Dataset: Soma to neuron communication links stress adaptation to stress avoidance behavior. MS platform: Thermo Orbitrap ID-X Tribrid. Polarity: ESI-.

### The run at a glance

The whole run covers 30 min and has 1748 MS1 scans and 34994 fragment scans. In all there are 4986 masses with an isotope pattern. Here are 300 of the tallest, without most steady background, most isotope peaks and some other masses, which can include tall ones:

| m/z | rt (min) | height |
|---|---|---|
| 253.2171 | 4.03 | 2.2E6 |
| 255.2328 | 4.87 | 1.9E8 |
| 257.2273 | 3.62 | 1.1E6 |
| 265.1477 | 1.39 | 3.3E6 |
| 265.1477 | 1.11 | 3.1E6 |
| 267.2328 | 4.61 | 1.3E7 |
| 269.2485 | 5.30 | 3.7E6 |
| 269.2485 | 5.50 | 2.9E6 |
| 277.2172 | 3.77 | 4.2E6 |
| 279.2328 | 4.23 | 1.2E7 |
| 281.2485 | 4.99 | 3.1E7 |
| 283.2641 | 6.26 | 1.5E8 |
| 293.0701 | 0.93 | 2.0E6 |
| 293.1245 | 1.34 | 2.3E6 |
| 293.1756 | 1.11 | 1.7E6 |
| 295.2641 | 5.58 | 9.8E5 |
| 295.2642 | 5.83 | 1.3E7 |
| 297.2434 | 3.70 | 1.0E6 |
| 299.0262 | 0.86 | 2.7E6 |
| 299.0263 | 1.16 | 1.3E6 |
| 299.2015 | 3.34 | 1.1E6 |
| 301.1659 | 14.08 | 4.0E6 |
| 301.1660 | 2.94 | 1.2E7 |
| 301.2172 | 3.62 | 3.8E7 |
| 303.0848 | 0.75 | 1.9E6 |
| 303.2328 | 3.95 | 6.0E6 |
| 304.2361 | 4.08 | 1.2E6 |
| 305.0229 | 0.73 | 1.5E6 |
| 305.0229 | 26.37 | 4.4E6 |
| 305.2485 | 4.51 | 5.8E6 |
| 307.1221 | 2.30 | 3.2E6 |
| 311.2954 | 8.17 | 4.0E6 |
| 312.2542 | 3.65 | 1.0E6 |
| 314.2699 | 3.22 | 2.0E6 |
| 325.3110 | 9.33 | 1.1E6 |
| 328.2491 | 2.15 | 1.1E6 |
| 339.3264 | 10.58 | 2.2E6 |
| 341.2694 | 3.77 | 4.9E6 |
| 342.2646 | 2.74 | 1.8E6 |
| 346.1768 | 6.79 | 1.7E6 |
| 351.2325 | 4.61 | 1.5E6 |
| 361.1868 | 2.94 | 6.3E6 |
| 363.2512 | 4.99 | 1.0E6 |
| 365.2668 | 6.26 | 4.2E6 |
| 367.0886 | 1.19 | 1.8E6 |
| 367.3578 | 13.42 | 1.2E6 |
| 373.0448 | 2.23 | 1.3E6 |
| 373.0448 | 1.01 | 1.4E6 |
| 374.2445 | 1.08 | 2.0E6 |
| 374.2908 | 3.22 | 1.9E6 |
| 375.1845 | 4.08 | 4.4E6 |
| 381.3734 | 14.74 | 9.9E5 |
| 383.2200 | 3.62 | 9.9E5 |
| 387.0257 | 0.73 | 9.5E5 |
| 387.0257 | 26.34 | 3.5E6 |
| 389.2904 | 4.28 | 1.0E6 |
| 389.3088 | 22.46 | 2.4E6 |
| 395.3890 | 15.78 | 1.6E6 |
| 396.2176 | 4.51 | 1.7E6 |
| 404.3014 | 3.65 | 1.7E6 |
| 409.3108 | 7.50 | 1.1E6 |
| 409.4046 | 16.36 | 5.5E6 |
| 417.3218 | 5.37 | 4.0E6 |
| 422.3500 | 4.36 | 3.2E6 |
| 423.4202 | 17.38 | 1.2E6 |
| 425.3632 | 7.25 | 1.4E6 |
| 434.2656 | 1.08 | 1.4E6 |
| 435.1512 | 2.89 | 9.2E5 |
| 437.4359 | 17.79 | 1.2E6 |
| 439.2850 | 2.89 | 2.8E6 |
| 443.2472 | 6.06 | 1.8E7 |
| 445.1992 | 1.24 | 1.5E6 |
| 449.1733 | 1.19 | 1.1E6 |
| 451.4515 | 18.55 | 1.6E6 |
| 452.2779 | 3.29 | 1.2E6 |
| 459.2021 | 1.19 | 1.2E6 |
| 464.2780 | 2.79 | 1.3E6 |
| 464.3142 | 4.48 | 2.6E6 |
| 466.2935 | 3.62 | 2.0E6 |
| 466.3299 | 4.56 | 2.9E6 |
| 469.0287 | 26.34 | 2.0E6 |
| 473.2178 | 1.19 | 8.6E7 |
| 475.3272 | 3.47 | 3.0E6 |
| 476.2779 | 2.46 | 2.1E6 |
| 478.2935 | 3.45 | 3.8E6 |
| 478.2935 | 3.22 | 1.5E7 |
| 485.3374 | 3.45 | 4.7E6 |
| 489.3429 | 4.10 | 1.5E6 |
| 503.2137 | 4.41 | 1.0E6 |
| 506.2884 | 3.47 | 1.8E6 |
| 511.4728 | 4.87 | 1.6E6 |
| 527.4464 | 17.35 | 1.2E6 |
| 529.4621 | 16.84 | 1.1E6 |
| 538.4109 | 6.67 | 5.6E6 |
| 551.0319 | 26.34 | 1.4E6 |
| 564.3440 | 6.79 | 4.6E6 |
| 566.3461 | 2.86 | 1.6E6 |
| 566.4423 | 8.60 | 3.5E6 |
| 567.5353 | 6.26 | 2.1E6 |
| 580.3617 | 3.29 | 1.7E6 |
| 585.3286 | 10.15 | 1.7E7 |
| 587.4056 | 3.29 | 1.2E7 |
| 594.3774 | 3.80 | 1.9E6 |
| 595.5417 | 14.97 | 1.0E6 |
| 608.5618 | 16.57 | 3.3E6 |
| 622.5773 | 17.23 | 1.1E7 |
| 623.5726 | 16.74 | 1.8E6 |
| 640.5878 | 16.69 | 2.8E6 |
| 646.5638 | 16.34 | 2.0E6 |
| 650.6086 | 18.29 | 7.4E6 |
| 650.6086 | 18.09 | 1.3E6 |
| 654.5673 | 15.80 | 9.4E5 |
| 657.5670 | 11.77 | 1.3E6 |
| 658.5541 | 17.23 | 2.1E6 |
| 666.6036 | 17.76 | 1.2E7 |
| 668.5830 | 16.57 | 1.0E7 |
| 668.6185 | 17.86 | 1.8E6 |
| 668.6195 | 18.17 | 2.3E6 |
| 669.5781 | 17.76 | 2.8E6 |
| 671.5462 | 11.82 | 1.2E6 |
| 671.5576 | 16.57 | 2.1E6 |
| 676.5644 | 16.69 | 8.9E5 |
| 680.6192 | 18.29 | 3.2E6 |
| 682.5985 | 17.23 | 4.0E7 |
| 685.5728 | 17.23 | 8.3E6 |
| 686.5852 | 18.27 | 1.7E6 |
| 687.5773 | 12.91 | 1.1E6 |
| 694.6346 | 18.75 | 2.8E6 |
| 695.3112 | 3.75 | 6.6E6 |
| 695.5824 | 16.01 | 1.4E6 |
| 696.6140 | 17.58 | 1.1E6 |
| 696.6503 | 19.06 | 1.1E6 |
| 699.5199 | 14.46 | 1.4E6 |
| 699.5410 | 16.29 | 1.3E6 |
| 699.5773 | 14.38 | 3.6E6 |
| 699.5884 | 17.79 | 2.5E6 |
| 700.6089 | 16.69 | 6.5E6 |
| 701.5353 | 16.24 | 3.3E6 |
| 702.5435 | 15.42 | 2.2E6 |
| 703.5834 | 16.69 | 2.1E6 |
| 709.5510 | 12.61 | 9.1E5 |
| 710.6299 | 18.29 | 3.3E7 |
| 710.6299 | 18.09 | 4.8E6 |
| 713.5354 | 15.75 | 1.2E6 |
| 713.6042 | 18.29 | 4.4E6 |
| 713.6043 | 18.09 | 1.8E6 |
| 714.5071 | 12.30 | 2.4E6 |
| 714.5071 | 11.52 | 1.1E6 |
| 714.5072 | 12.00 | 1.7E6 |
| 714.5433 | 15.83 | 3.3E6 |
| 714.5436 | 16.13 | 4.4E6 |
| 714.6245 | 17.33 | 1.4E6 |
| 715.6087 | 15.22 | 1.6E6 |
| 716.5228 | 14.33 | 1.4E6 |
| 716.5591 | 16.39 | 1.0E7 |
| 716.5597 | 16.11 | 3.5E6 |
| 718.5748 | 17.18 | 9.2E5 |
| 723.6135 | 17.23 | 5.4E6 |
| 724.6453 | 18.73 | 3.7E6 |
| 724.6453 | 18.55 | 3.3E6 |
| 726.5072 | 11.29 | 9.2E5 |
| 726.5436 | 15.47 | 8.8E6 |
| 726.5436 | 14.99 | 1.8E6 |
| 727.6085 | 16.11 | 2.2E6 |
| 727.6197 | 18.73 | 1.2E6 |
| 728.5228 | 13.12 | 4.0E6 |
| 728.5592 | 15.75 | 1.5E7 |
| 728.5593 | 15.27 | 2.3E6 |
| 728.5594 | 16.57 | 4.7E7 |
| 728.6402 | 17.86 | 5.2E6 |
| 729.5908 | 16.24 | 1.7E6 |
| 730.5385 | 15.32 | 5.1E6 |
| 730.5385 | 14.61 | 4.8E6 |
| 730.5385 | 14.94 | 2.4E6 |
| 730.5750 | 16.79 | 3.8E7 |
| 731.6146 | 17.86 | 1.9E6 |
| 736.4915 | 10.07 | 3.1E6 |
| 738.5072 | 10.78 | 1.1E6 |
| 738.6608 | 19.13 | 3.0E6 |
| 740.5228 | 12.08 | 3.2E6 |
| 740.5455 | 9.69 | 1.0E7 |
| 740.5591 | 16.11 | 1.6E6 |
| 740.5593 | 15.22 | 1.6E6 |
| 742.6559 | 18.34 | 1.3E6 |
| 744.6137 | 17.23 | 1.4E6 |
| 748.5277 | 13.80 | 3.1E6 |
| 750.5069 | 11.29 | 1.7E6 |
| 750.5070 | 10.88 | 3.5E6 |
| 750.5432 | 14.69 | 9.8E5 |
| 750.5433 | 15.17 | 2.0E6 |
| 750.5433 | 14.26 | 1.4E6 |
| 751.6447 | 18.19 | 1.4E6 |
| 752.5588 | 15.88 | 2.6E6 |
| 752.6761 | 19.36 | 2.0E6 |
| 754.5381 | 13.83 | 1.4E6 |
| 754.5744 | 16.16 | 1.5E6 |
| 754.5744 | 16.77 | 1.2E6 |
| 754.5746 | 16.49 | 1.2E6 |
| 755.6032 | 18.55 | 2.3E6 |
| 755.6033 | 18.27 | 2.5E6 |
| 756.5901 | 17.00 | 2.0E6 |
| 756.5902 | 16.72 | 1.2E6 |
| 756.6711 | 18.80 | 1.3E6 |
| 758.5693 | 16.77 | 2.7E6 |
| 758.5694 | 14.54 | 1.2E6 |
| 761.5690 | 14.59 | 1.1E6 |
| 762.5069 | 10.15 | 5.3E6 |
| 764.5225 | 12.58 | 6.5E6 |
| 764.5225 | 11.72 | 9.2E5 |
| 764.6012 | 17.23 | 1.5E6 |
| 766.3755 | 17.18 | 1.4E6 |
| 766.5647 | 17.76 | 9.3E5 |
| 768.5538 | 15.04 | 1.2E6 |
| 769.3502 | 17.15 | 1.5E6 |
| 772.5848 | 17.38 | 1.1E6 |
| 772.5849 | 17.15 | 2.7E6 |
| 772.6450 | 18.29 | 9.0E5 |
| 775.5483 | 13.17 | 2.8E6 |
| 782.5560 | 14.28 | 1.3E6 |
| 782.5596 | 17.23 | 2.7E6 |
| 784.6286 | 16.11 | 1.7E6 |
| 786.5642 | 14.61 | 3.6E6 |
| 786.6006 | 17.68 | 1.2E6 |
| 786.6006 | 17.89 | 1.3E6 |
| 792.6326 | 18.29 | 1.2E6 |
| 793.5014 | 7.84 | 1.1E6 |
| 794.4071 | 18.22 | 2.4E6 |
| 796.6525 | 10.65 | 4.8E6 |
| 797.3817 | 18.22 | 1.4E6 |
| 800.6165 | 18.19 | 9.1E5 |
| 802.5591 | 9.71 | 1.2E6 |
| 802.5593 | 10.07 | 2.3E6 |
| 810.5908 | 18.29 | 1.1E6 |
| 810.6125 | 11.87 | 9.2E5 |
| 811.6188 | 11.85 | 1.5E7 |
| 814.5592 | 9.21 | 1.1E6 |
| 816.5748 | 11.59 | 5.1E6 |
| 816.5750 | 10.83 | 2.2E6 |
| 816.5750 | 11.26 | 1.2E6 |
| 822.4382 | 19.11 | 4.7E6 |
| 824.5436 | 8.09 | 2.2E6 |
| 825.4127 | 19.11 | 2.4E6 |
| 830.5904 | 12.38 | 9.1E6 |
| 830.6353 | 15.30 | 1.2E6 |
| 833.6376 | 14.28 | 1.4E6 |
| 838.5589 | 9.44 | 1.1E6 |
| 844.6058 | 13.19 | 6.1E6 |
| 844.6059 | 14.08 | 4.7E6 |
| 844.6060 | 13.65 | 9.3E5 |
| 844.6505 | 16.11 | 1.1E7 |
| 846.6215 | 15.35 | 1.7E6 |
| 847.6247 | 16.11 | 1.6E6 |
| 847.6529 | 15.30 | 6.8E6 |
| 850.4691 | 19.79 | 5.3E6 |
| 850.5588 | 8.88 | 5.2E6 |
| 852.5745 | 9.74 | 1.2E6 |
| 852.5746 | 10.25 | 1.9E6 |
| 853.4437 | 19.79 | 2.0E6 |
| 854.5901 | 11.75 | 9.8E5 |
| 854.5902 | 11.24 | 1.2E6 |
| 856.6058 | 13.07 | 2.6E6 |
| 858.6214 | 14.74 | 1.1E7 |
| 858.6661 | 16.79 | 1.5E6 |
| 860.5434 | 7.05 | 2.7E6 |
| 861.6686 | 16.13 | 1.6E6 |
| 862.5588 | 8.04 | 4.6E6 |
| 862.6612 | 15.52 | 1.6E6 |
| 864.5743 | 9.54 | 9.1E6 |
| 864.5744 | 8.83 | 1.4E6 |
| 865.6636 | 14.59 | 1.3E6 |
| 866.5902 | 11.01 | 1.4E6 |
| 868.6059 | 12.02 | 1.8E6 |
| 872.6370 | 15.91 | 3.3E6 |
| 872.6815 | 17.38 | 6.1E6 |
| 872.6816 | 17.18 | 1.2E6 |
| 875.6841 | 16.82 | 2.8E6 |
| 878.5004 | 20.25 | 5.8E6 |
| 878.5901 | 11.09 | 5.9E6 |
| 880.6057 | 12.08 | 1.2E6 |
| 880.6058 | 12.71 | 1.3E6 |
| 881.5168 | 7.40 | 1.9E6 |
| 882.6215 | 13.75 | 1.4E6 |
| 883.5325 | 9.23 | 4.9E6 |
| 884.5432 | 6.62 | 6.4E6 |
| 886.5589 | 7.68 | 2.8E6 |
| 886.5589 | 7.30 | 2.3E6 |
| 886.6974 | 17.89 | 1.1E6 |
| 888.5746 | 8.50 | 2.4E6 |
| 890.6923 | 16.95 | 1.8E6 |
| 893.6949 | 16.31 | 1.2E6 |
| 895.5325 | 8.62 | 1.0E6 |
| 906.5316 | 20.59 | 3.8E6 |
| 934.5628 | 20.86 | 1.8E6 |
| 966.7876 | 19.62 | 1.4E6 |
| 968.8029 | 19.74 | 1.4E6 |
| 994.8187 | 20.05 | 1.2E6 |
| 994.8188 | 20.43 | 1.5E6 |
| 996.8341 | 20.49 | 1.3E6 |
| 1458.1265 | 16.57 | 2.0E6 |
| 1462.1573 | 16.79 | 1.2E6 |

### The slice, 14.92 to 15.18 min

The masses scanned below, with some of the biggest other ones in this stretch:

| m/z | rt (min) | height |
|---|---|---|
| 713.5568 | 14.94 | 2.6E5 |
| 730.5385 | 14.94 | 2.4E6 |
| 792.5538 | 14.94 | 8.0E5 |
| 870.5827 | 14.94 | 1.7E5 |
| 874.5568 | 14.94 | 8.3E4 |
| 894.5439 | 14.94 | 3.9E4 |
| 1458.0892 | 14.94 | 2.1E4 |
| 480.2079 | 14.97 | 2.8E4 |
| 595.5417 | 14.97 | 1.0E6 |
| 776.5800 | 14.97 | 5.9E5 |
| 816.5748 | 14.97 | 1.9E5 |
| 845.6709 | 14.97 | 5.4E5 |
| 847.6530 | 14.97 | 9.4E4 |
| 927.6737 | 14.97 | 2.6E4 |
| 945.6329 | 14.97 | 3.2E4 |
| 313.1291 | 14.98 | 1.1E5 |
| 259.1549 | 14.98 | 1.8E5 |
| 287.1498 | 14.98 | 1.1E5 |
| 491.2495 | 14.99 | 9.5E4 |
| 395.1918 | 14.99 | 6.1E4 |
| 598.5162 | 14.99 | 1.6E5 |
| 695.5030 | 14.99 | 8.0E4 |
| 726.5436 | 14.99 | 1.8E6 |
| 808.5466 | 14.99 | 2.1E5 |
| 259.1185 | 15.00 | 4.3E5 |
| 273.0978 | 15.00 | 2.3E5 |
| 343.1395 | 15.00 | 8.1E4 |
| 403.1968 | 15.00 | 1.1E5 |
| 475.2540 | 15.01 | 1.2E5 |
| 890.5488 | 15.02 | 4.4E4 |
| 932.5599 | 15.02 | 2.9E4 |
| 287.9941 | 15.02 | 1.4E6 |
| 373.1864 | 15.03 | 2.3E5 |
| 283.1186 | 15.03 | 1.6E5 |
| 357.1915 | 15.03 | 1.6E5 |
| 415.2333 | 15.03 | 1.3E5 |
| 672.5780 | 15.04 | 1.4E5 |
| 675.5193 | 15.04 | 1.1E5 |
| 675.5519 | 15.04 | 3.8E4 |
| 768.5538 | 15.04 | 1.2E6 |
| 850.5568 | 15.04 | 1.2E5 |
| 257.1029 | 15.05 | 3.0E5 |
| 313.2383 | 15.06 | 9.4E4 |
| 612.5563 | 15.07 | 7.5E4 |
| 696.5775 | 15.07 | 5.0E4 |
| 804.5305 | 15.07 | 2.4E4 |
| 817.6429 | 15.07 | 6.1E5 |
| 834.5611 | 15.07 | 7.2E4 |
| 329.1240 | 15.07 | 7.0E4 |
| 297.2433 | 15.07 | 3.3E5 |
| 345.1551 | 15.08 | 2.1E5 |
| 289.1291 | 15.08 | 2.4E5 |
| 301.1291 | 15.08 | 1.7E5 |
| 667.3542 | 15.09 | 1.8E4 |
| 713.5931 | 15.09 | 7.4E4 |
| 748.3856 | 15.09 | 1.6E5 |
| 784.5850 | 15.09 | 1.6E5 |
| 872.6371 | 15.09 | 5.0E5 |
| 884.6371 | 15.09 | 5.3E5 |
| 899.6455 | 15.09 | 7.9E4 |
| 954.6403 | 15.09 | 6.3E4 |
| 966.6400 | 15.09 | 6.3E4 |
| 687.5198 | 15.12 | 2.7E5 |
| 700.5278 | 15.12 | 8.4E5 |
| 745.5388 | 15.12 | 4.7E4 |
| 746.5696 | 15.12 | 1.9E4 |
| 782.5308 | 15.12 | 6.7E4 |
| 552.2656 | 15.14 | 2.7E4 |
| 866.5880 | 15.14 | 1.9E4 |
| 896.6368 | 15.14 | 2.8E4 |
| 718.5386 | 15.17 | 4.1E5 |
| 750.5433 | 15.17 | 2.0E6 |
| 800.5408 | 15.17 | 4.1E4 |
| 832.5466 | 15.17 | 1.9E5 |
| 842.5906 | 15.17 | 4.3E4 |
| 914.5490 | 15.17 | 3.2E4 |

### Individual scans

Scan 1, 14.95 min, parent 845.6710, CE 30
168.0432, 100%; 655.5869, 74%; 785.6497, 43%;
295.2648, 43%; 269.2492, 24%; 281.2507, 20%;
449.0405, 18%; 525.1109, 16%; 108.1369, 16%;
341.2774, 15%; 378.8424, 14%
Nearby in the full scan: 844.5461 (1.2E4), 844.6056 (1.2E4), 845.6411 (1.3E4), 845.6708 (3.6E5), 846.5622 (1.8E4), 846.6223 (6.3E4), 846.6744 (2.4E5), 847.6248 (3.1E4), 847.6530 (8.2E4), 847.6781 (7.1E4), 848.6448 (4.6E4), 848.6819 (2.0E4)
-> Fragments are those of a sphingomyelin. Mass fits SM 41:1;O2, C46H93N2O6P, as [M+HCOO]-. Only the total of carbons and double bonds is known.
Fragment ions:
m/z 168.0432 C4H11NO4P-
m/z 269.2492 C17H33O2-
m/z 295.2648 C19H35O2-

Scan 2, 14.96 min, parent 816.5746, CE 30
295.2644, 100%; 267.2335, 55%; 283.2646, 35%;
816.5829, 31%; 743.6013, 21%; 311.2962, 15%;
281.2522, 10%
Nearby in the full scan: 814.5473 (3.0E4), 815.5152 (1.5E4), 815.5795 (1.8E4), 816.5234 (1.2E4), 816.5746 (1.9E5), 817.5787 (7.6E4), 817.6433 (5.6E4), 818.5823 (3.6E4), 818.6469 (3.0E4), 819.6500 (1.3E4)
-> The ion is C44H83NO10P-. Confidence 0.96. Class: Glycerophospholipids.
Fragment ions:
m/z 267.2335 C17H31O2-
m/z 283.2646 C18H35O2-
m/z 295.2644 C19H35O2-
m/z 311.2962 C20H39O2-
m/z 816.5829 precursor

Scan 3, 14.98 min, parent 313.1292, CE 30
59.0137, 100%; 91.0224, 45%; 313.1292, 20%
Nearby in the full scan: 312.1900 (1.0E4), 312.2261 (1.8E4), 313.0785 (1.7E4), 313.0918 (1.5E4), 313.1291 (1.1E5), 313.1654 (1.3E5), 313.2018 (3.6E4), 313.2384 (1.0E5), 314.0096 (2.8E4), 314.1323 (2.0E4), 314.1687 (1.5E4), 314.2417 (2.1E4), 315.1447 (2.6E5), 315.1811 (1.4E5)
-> The ion is C15H21O7-. Another ion of the same compound would help confirm this. Confidence 0.92.
Fragment ions:
m/z 59.0137 C2H3O2-
m/z 313.1292 precursor

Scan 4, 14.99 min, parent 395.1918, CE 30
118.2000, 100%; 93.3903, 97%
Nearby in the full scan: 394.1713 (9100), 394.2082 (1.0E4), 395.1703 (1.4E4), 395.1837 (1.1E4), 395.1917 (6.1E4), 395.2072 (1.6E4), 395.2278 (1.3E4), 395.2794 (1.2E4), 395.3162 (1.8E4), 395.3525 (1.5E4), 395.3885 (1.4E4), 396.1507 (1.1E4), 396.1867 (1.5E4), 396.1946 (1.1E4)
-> Tentative composition C17H31O10-. Another ion of the same compound would help confirm this. Some main peaks are unassigned, so the spectrum may be mixed. The spectrum may be mixed.

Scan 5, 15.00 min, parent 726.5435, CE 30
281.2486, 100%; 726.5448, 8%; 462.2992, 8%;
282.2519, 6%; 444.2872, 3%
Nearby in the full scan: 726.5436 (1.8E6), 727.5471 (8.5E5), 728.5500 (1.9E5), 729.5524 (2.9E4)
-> Lipid PE O-36:3 (C41H78NO7P, [M-H]-); chains and positions are not fixed. Confidence 0.98.
Fragment ions:
m/z 281.2486 C18H33O2-
m/z 462.2992 C23H45NO6P-
m/z 726.5448 precursor

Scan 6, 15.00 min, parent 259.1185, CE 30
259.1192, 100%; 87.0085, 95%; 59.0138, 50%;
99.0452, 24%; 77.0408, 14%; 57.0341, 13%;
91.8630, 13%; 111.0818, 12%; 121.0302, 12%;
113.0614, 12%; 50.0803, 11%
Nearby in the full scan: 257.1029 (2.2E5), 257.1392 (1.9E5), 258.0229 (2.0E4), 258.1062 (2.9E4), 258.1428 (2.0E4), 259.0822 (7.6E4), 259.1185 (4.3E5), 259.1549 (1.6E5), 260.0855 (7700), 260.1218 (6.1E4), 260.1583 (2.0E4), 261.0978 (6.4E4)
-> The ion is C12H19O6-. Confidence 1.00.
Fragment ions:
m/z 57.0341 C3H5O-
m/z 59.0138 C2H3O2-
m/z 87.0085 C3H3O3-
m/z 99.0452 C5H7O2-
m/z 111.0818 C7H11O-
m/z 113.0614 C6H9O2-
m/z 121.0302 C7H5O2-
m/z 259.1192 precursor

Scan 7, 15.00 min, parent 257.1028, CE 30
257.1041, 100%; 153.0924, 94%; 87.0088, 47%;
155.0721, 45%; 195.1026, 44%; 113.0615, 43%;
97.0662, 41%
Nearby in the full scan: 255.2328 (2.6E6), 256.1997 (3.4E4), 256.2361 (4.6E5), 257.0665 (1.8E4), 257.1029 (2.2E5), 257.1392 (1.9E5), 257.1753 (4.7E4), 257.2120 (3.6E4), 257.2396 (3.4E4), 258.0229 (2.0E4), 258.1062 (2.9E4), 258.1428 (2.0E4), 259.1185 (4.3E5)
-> The ion is C12H17O6-. Confidence 0.98.
Fragment ions:
m/z 87.0088 C3H3O3-
m/z 97.0662 C6H9O-
m/z 113.0615 C6H9O2-
m/z 153.0924 C9H13O2-
m/z 155.0721 C8H11O3-
m/z 195.1026 C11H15O3-
m/z 257.1041 precursor

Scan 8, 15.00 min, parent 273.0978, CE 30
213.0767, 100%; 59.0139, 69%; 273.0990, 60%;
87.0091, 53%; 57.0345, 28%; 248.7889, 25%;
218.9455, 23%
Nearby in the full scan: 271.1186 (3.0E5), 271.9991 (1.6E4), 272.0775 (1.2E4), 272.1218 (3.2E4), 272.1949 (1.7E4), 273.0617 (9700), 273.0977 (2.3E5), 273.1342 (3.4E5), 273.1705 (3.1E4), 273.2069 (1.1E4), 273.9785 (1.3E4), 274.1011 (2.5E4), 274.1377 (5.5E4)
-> The ion is C12H17O7-. Confidence 0.99.
Fragment ions:
m/z 57.0345 C3H5O-
m/z 59.0139 C2H3O2-
m/z 87.0091 C3H3O3-
m/z 213.0767 C10H13O5-
m/z 273.0990 precursor

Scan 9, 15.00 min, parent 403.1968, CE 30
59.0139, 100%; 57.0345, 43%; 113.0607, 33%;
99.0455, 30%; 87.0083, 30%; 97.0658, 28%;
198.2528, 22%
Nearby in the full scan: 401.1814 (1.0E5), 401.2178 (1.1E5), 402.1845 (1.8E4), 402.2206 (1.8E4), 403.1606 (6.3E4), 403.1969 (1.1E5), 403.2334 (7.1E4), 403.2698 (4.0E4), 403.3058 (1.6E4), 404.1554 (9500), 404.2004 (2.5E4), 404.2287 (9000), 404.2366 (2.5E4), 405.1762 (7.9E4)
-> The ion is C19H31O9-. Confidence 1.00.
Fragment ions:
m/z 57.0345 C3H5O-
m/z 59.0139 C2H3O2-
m/z 87.0083 C3H3O3-
m/z 97.0658 C6H9O-
m/z 99.0455 C5H7O2-
m/z 113.0607 C6H9O2-

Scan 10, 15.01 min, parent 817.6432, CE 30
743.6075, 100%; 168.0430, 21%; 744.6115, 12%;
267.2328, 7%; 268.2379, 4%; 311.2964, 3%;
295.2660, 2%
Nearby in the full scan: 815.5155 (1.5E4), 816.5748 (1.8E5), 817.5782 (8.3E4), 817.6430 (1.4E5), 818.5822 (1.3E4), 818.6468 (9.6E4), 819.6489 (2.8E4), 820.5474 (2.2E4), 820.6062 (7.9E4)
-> Lipid SM 38:1;O2 (C43H87N2O6P, [M+CH3COO]-); chains and positions are not fixed. Confidence 0.97.
Fragment ions:
m/z 168.0430 C4H11NO4P-
m/z 267.2328 C17H31O2-
m/z 743.6075 C42H84N2O6P-

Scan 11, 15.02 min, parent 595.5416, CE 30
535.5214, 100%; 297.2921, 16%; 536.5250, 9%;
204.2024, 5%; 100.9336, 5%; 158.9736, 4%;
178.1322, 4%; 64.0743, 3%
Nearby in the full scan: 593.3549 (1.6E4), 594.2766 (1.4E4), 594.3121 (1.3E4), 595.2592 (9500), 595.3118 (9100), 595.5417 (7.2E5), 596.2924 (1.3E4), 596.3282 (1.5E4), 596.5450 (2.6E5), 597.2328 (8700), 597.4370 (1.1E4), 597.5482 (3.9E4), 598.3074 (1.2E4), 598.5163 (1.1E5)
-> Likely formula C34H68N2O2 ([M+CH3COO]-, ion C36H71N2O4-). Confidence 0.92.
Candidates for C34H68N2O2 [M+CH3COO]-, with the chance of each:
0.18 N-[2-(hexadecanoylamino)ethyl]hexadecanamide, CCCCCCCCCCCCCCCC(=O)NCCNC(=O)CCCCCCCCCCCCCCC
0.05 N-[1-(hexadecanoylamino)ethyl]hexadecanamide, CCCCCCCCCCCCCCCC(=O)NC(C)NC(=O)CCCCCCCCCCCCCCC
0.77 something else
Fragment ions:
m/z 297.2921 C18H37N2O-
m/z 535.5214 C34H67N2O2-

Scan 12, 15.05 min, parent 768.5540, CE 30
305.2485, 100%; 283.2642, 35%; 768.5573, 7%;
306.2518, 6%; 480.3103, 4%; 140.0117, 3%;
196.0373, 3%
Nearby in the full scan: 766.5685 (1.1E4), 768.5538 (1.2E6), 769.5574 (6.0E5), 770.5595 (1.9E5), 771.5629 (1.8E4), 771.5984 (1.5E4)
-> PE 18:0_20:3, C43H80NO8P, [M-H]-; phosphatidylethanolamine by its class-specific fragments.
Fragment ions:
m/z 283.2642 C18H35O2-
m/z 305.2485 C20H33O2-
m/z 480.3103 C23H47NO7P-
m/z 768.5573 precursor

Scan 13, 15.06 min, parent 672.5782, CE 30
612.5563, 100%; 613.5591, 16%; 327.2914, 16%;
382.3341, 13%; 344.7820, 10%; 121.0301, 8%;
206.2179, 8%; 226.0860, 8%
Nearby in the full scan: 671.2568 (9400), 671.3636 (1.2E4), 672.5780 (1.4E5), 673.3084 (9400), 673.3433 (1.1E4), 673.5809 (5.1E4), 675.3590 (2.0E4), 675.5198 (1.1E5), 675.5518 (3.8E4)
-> Likely formula C37H75NO5 ([M+CH3COO]-, ion C39H78NO7-). Confidence 0.96. Class: Sphingolipids.
Fragment ions:
m/z 121.0301 C7H5O2-
m/z 612.5563 C37H74NO5-

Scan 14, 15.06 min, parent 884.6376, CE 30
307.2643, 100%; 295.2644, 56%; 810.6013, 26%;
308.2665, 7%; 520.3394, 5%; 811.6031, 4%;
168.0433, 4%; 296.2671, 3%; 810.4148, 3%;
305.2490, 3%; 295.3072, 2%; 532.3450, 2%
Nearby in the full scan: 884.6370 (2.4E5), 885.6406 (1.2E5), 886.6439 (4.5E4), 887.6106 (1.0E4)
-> Fragments are those of a phosphatidylcholine. Mass fits PC 19:1_20:2, C47H88NO8P, as [M+CH3COO]-. Double-bond positions are not determined.
Fragment ions:
m/z 295.2644 C19H35O2-
m/z 307.2643 C20H35O2-
m/z 520.3394 C26H51NO7P-
m/z 810.6013 C46H85NO8P-

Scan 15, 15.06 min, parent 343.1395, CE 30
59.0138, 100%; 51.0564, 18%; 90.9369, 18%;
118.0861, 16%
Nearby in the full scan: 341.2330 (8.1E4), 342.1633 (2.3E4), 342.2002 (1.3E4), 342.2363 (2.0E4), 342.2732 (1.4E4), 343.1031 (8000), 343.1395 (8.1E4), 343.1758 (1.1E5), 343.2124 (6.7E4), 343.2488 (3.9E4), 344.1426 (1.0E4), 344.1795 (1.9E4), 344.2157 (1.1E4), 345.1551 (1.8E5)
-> The ion is C16H23O8-. A better scan would help confirm this. Confidence 0.96. The spectrum may be mixed.
Fragment ions:
m/z 59.0138 C2H3O2-

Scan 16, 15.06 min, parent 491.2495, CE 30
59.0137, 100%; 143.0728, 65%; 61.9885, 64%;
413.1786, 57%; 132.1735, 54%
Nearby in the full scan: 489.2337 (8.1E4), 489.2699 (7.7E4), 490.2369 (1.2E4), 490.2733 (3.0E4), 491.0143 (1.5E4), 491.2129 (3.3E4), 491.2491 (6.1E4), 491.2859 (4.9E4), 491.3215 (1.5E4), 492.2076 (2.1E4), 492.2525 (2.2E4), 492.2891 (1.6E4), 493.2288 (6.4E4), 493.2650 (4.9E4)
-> Tentative composition C23H39O11-. A better scan would help confirm this. The spectrum may be mixed.

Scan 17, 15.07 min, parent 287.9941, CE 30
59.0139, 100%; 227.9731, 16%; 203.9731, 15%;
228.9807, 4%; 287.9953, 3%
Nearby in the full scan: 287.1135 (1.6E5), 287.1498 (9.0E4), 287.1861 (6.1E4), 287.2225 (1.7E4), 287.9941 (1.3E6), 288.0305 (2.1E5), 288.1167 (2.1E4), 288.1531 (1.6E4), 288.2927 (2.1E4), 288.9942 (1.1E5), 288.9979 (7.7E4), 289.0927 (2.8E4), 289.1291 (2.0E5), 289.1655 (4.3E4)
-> Mass differences fit C2H4O2 to 227.9731. Candidate ion formulas, none certain: C8H8N3O5P2-, score 0.64. If right, neutral C8H9N3O5P2, [M-H]-. If C8H8N3O5P2-: assigned ions: 227.9731 C6H4N3O3P2-, 203.9731 C4H4N3O3P2-, 59.0139 C2H3O2-. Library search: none.

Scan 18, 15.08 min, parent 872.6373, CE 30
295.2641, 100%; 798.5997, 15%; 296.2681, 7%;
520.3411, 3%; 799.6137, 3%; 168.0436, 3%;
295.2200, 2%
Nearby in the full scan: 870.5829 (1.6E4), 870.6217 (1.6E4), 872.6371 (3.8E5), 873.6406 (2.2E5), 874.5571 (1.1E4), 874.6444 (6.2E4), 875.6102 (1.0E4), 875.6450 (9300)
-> Level 3: PC 19:1_19:1 | C46H88NO8P | [M+CH3COO]-. Chain lengths come from the fragments; sn-positions and double-bond positions are open.
Fragment ions:
m/z 295.2641 C19H35O2-
m/z 798.5997 C45H85NO8P-

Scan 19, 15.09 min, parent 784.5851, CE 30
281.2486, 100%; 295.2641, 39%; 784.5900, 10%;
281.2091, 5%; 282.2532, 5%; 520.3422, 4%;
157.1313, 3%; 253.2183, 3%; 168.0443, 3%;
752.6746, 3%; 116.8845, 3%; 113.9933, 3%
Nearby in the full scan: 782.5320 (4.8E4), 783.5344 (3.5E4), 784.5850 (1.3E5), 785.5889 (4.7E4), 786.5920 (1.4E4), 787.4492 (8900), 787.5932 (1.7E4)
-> Likely formula C44H84NO8P ([M-H]-, ion C44H83NO8P-). Confidence 0.98. Class: Glycerophospholipids.
Fragment ions:
m/z 281.2486 C18H33O2-
m/z 295.2641 C19H35O2-
m/z 784.5900 precursor

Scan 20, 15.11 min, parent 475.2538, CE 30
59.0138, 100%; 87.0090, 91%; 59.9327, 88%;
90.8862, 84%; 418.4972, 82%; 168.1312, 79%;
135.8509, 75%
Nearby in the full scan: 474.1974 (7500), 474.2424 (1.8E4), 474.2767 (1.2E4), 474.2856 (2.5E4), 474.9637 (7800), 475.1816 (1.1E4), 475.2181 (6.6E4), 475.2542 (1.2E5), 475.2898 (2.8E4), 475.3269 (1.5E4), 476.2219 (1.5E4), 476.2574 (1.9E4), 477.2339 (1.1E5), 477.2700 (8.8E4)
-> The ion is C23H39O10-. A better scan would help confirm this. Some main peaks are unassigned, so the spectrum may be mixed. The spectrum may be mixed.

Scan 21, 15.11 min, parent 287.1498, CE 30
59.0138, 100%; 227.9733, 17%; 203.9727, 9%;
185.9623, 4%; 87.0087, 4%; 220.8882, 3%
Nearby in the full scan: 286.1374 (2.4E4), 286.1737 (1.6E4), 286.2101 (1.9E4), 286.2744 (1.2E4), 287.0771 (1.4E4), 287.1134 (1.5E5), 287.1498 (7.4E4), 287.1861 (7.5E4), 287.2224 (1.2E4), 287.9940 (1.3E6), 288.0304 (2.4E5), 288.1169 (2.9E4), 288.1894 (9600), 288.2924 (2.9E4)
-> Tentative composition C14H23O6-. Confidence 0.57. The spectrum may be mixed.
Fragment ions:
m/z 59.0138 C2H3O2-
m/z 87.0087 C3H3O3-

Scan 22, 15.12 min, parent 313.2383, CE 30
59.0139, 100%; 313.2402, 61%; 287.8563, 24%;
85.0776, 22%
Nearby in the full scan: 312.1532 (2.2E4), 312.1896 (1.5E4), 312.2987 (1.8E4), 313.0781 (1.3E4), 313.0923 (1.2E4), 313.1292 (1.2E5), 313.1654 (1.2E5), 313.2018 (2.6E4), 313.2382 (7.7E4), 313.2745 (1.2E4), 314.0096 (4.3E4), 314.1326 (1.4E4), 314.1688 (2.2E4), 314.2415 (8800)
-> Tentative composition C18H33O4-. Confidence 0.88. The spectrum may be mixed.
Fragment ions:
m/z 59.0139 C2H3O2-
m/z 313.2402 precursor

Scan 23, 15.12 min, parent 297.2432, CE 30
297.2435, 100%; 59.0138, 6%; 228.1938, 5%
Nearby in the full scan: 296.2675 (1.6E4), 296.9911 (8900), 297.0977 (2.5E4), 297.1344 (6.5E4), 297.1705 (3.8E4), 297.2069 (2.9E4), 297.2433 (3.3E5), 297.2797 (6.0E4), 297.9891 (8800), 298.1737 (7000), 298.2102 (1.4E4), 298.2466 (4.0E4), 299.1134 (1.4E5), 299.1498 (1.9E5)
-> Tentative composition C18H33O3-. A better scan would help confirm this. Confidence 0.89.
Fragment ions:
m/z 59.0138 C2H3O2-
m/z 297.2435 precursor

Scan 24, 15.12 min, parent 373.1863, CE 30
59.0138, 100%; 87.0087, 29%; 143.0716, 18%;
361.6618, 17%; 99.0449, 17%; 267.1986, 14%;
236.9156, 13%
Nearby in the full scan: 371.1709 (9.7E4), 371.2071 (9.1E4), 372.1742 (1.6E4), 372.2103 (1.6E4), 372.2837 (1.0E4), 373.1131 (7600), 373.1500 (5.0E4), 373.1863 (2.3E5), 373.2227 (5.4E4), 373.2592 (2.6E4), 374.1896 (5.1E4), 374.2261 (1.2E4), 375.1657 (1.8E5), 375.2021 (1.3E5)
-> The ion is C18H29O8-. Confidence 0.98.
Fragment ions:
m/z 59.0138 C2H3O2-
m/z 87.0087 C3H3O3-
m/z 99.0449 C5H7O2-
m/z 143.0716 C7H11O3-

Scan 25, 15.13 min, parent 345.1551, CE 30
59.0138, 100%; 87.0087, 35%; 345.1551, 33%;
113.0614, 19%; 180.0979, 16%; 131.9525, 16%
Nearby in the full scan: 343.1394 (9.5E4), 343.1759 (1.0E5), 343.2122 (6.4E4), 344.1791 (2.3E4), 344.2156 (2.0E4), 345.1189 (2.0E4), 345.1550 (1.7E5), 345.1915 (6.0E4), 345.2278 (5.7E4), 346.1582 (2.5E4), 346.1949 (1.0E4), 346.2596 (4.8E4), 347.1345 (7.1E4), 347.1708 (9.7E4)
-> Tentative composition C16H25O8-. Confidence 0.88.
Fragment ions:
m/z 59.0138 C2H3O2-
m/z 87.0087 C3H3O3-
m/z 113.0614 C6H9O2-
m/z 345.1551 precursor

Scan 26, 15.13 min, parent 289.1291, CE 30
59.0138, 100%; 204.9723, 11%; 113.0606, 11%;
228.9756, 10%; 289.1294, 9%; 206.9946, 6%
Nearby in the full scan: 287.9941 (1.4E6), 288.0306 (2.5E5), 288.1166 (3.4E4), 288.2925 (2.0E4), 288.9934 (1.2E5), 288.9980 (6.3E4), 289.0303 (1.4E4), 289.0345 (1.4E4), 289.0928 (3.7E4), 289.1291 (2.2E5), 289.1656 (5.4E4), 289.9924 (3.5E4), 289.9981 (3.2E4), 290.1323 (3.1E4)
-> The ion is C13H21O7-. Confidence 0.91.
Fragment ions:
m/z 59.0138 C2H3O2-
m/z 113.0606 C6H9O2-
m/z 289.1294 precursor

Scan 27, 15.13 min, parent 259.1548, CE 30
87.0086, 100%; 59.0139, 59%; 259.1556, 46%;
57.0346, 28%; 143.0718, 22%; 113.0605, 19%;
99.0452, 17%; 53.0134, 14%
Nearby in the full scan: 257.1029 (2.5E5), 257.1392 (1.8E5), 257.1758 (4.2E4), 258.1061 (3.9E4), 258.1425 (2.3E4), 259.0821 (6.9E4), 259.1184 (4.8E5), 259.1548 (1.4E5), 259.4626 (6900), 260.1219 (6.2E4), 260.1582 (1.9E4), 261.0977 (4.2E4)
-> The ion is C13H23O5-. Confidence 0.99.
Fragment ions:
m/z 57.0346 C3H5O-
m/z 59.0139 C2H3O2-
m/z 87.0086 C3H3O3-
m/z 99.0452 C5H7O2-
m/z 113.0605 C6H9O2-
m/z 143.0718 C7H11O3-
m/z 259.1556 precursor

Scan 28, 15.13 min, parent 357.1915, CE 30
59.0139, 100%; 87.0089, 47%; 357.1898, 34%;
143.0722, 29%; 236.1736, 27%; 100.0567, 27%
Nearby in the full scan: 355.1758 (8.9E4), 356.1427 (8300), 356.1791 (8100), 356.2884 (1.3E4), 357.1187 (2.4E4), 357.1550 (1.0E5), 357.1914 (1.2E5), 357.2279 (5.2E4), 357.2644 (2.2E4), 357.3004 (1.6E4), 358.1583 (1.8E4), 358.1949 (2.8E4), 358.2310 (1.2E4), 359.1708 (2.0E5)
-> Tentative composition C18H29O7-. Confidence 0.88. The spectrum may be mixed.
Fragment ions:
m/z 59.0139 C2H3O2-
m/z 87.0089 C3H3O3-
m/z 143.0722 C7H11O3-
m/z 357.1898 precursor

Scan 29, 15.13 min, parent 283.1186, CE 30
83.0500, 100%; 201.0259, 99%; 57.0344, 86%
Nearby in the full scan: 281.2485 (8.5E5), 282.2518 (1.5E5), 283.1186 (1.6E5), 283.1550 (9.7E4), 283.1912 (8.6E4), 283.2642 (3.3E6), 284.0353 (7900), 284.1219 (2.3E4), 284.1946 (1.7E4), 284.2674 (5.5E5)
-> The ion is C14H19O6-. A better scan would help confirm this. Confidence 0.95. The spectrum may be mixed.
Fragment ions:
m/z 57.0344 C3H5O-
m/z 83.0500 C5H7O-

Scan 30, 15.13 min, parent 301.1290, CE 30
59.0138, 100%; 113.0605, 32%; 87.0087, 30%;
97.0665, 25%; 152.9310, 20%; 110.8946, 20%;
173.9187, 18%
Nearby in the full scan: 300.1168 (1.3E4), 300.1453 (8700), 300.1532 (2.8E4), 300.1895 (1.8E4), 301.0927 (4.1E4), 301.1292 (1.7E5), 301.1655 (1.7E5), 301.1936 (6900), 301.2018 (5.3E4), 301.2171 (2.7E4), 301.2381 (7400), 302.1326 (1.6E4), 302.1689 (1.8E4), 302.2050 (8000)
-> The ion is C14H21O7-. Confidence 0.91.
Fragment ions:
m/z 59.0138 C2H3O2-
m/z 87.0087 C3H3O3-
m/z 97.0665 C6H9O-
m/z 113.0605 C6H9O2-

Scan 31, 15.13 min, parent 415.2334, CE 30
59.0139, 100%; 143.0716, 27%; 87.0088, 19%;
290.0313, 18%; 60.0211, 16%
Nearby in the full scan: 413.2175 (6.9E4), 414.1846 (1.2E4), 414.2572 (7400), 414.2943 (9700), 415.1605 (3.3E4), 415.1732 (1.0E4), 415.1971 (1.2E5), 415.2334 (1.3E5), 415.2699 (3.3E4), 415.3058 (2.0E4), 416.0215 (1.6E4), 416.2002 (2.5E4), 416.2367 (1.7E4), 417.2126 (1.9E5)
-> The ion is C21H35O8-. A better scan would help confirm this. Confidence 0.96. The spectrum may be mixed.
Fragment ions:
m/z 59.0139 C2H3O2-
m/z 87.0088 C3H3O3-
m/z 143.0716 C7H11O3-

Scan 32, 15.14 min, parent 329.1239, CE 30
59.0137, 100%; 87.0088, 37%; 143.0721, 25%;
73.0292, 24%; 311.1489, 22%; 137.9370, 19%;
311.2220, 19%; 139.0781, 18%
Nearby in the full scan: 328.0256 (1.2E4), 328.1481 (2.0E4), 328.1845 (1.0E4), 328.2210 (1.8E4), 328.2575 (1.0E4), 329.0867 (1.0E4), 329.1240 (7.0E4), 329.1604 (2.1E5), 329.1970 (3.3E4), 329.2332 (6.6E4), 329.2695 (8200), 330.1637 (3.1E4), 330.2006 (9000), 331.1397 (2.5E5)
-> Tentative composition C15H21O8-. A better scan would help confirm this. Confidence 0.84. The spectrum may be mixed.
Fragment ions:
m/z 59.0137 C2H3O2-
m/z 73.0292 C3H5O2-
m/z 87.0088 C3H3O3-
m/z 143.0721 C7H11O3-

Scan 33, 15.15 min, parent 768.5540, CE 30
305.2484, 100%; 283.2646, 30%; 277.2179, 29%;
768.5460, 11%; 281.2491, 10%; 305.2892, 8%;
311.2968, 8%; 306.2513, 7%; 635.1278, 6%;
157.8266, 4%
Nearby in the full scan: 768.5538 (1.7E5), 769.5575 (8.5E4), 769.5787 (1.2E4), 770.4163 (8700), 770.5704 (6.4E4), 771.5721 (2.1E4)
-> Lipid PE 38:3 (C43H80NO8P, [M-H]-); chains and positions are not fixed. Confidence 0.97.
Fragment ions:
m/z 277.2179 C18H29O2-
m/z 281.2491 C18H33O2-
m/z 283.2646 C18H35O2-
m/z 305.2484 C20H33O2-
m/z 768.5460 precursor

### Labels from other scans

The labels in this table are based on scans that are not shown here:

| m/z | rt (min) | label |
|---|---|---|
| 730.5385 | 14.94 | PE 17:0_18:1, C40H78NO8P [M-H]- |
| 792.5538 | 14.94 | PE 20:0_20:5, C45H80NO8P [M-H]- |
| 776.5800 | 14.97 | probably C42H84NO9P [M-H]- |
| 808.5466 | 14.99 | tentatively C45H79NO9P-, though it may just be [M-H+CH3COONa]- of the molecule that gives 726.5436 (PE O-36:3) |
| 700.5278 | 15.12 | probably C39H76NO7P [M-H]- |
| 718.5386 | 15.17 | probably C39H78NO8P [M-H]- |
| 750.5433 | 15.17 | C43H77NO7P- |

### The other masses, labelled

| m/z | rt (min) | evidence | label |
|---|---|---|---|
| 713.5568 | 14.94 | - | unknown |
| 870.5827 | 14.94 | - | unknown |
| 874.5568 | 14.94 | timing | probably [M-H+CH3COONa]- of the molecule that gives 792.5538 (PE 20:0_20:5) |
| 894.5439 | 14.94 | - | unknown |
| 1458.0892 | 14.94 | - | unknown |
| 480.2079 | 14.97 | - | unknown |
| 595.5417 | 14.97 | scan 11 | probably C34H68N2O2 [M+CH3COO]- |
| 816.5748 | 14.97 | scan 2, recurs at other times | C44H83NO10P- (perhaps background, or a peak's tail) |
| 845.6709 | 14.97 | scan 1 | SM 41:1;O2, C46H93N2O6P [M+HCOO]- |
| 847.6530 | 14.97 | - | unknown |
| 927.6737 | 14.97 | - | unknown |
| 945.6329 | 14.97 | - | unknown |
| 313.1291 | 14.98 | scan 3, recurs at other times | probably C15H21O7- (perhaps background, or a peak's tail) |
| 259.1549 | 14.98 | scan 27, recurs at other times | C13H23O5- (perhaps background, or a peak's tail) |
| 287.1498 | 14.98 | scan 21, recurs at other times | tentatively C14H23O6- (the spectrum may be mixed) (perhaps background, or a peak's tail) |
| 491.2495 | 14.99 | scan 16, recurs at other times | tentatively C23H39O11- (the spectrum may be mixed) (perhaps background, or a peak's tail) |
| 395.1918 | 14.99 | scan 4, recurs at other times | tentatively C17H31O10- (the spectrum may be mixed) (perhaps background, or a peak's tail) |
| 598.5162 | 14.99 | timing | probably [M+NO3]- of the molecule that gives 595.5417 (C34H68N2O2) |
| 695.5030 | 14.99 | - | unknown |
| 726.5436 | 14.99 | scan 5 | PE O-36:3, C41H78NO7P [M-H]- |
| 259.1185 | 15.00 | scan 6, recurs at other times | C12H19O6- (perhaps background, or a peak's tail) |
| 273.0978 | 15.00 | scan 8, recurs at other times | C12H17O7- (perhaps background, or a peak's tail) |
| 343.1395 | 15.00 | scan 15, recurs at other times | probably C16H23O8- (the spectrum may be mixed) (perhaps background, or a peak's tail) |
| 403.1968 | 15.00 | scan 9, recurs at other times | C19H31O9- (perhaps background, or a peak's tail) |
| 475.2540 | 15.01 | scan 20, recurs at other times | probably C23H39O10- (the spectrum may be mixed) (perhaps background, or a peak's tail) |
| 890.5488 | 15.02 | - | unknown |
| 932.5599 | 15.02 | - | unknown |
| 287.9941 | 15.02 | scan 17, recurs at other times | unknown (perhaps background, or a peak's tail) |
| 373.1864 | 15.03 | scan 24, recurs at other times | C18H29O8- (perhaps background, or a peak's tail) |
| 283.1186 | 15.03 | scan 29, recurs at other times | probably C14H19O6- (the spectrum may be mixed) (perhaps background, or a peak's tail) |
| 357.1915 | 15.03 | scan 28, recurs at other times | tentatively C18H29O7- (the spectrum may be mixed) (perhaps background, or a peak's tail) |
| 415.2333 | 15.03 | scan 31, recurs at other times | probably C21H35O8- (the spectrum may be mixed) (perhaps background, or a peak's tail) |
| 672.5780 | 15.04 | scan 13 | probably C37H75NO5 [M+CH3COO]- |
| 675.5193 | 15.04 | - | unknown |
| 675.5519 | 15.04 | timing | probably [M+NO3]- of the molecule that gives 672.5780 (C37H75NO5) |
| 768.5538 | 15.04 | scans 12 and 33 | PE 18:0_20:3, C43H80NO8P [M-H]- |
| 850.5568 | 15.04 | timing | probably [M-H+CH3COONa]- of the molecule that gives 768.5538 (PE 18:0_20:3) |
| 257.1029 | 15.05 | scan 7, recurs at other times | C12H17O6- (perhaps background, or a peak's tail) |
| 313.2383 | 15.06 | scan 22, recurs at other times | tentatively C18H33O4- (the spectrum may be mixed) (perhaps background, or a peak's tail) |
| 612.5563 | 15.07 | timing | probably [M-H]- of the molecule that gives 672.5780 (C37H75NO5) |
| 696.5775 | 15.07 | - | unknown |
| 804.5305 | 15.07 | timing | probably [M+Cl]- of the molecule that gives 768.5538 (PE 18:0_20:3) |
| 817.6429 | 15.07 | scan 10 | SM 38:1;O2, C43H87N2O6P [M+CH3COO]- |
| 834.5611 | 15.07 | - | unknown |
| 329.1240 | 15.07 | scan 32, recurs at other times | tentatively C15H21O8- (the spectrum may be mixed) (perhaps background, or a peak's tail) |
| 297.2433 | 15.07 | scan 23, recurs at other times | tentatively C18H33O3- (perhaps background, or a peak's tail) |
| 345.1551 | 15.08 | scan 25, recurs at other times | tentatively C16H25O8- (perhaps background, or a peak's tail) |
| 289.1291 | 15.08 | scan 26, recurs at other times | C13H21O7- (perhaps background, or a peak's tail) |
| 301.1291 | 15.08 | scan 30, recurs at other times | C14H21O7- (perhaps background, or a peak's tail) |
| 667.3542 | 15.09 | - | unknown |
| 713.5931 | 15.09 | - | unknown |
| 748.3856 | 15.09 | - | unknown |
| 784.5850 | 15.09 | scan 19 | probably C44H84NO8P [M-H]- |
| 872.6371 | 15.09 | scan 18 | PC 19:1_19:1, C46H88NO8P [M+CH3COO]- |
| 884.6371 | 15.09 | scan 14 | PC 19:1_20:2, C47H88NO8P [M+CH3COO]- |
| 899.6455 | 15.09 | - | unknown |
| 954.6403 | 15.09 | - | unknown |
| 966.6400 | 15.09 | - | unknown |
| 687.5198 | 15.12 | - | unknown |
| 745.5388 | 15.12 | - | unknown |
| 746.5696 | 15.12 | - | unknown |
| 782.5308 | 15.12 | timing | probably [M-H+CH3COONa]- of the molecule that gives 700.5278 (C39H76NO7P) |
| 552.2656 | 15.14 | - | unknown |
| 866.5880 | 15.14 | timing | probably [M-H+CH3COONa]- of the molecule that gives 784.5850 (C44H84NO8P) |
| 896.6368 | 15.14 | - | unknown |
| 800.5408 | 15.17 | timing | probably [M-H+CH3COONa]- of the molecule that gives 718.5386 (C39H78NO8P) |
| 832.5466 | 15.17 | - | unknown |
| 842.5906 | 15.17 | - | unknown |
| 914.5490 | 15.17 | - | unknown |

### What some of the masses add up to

- At 14.94 min, 2 masses probably come from one molecule, PE 20:0_20:5 (C45H80NO8P): 792.5538 [M-H]- and 874.5568 [M-H+CH3COONa]-.
- At 14.97 min, 2 masses probably come from one molecule, C34H68N2O2: 595.5417 [M+CH3COO]- and 598.5162 [M+NO3]-.
- At 15.04 min, 3 masses probably come from one molecule, PE 18:0_20:3 (C43H80NO8P): 768.5538 [M-H]-, 804.5305 [M+Cl]- and 850.5568 [M-H+CH3COONa]-.
- At 15.04 min, 3 masses probably come from one molecule, C37H75NO5: 672.5780 [M+CH3COO]-, 612.5563 [M-H]- and 675.5519 [M+NO3]-.
- At 15.09 min, 2 masses probably come from one molecule, C44H84NO8P: 784.5850 [M-H]- and 866.5880 [M-H+CH3COONa]-.
- At 15.12 min, 2 masses probably come from one molecule, C39H76NO7P: 700.5278 [M-H]- and 782.5308 [M-H+CH3COONa]-.
- At 15.17 min, 2 masses probably come from one molecule, C39H78NO8P: 718.5386 [M-H]- and 800.5408 [M-H+CH3COONa]-.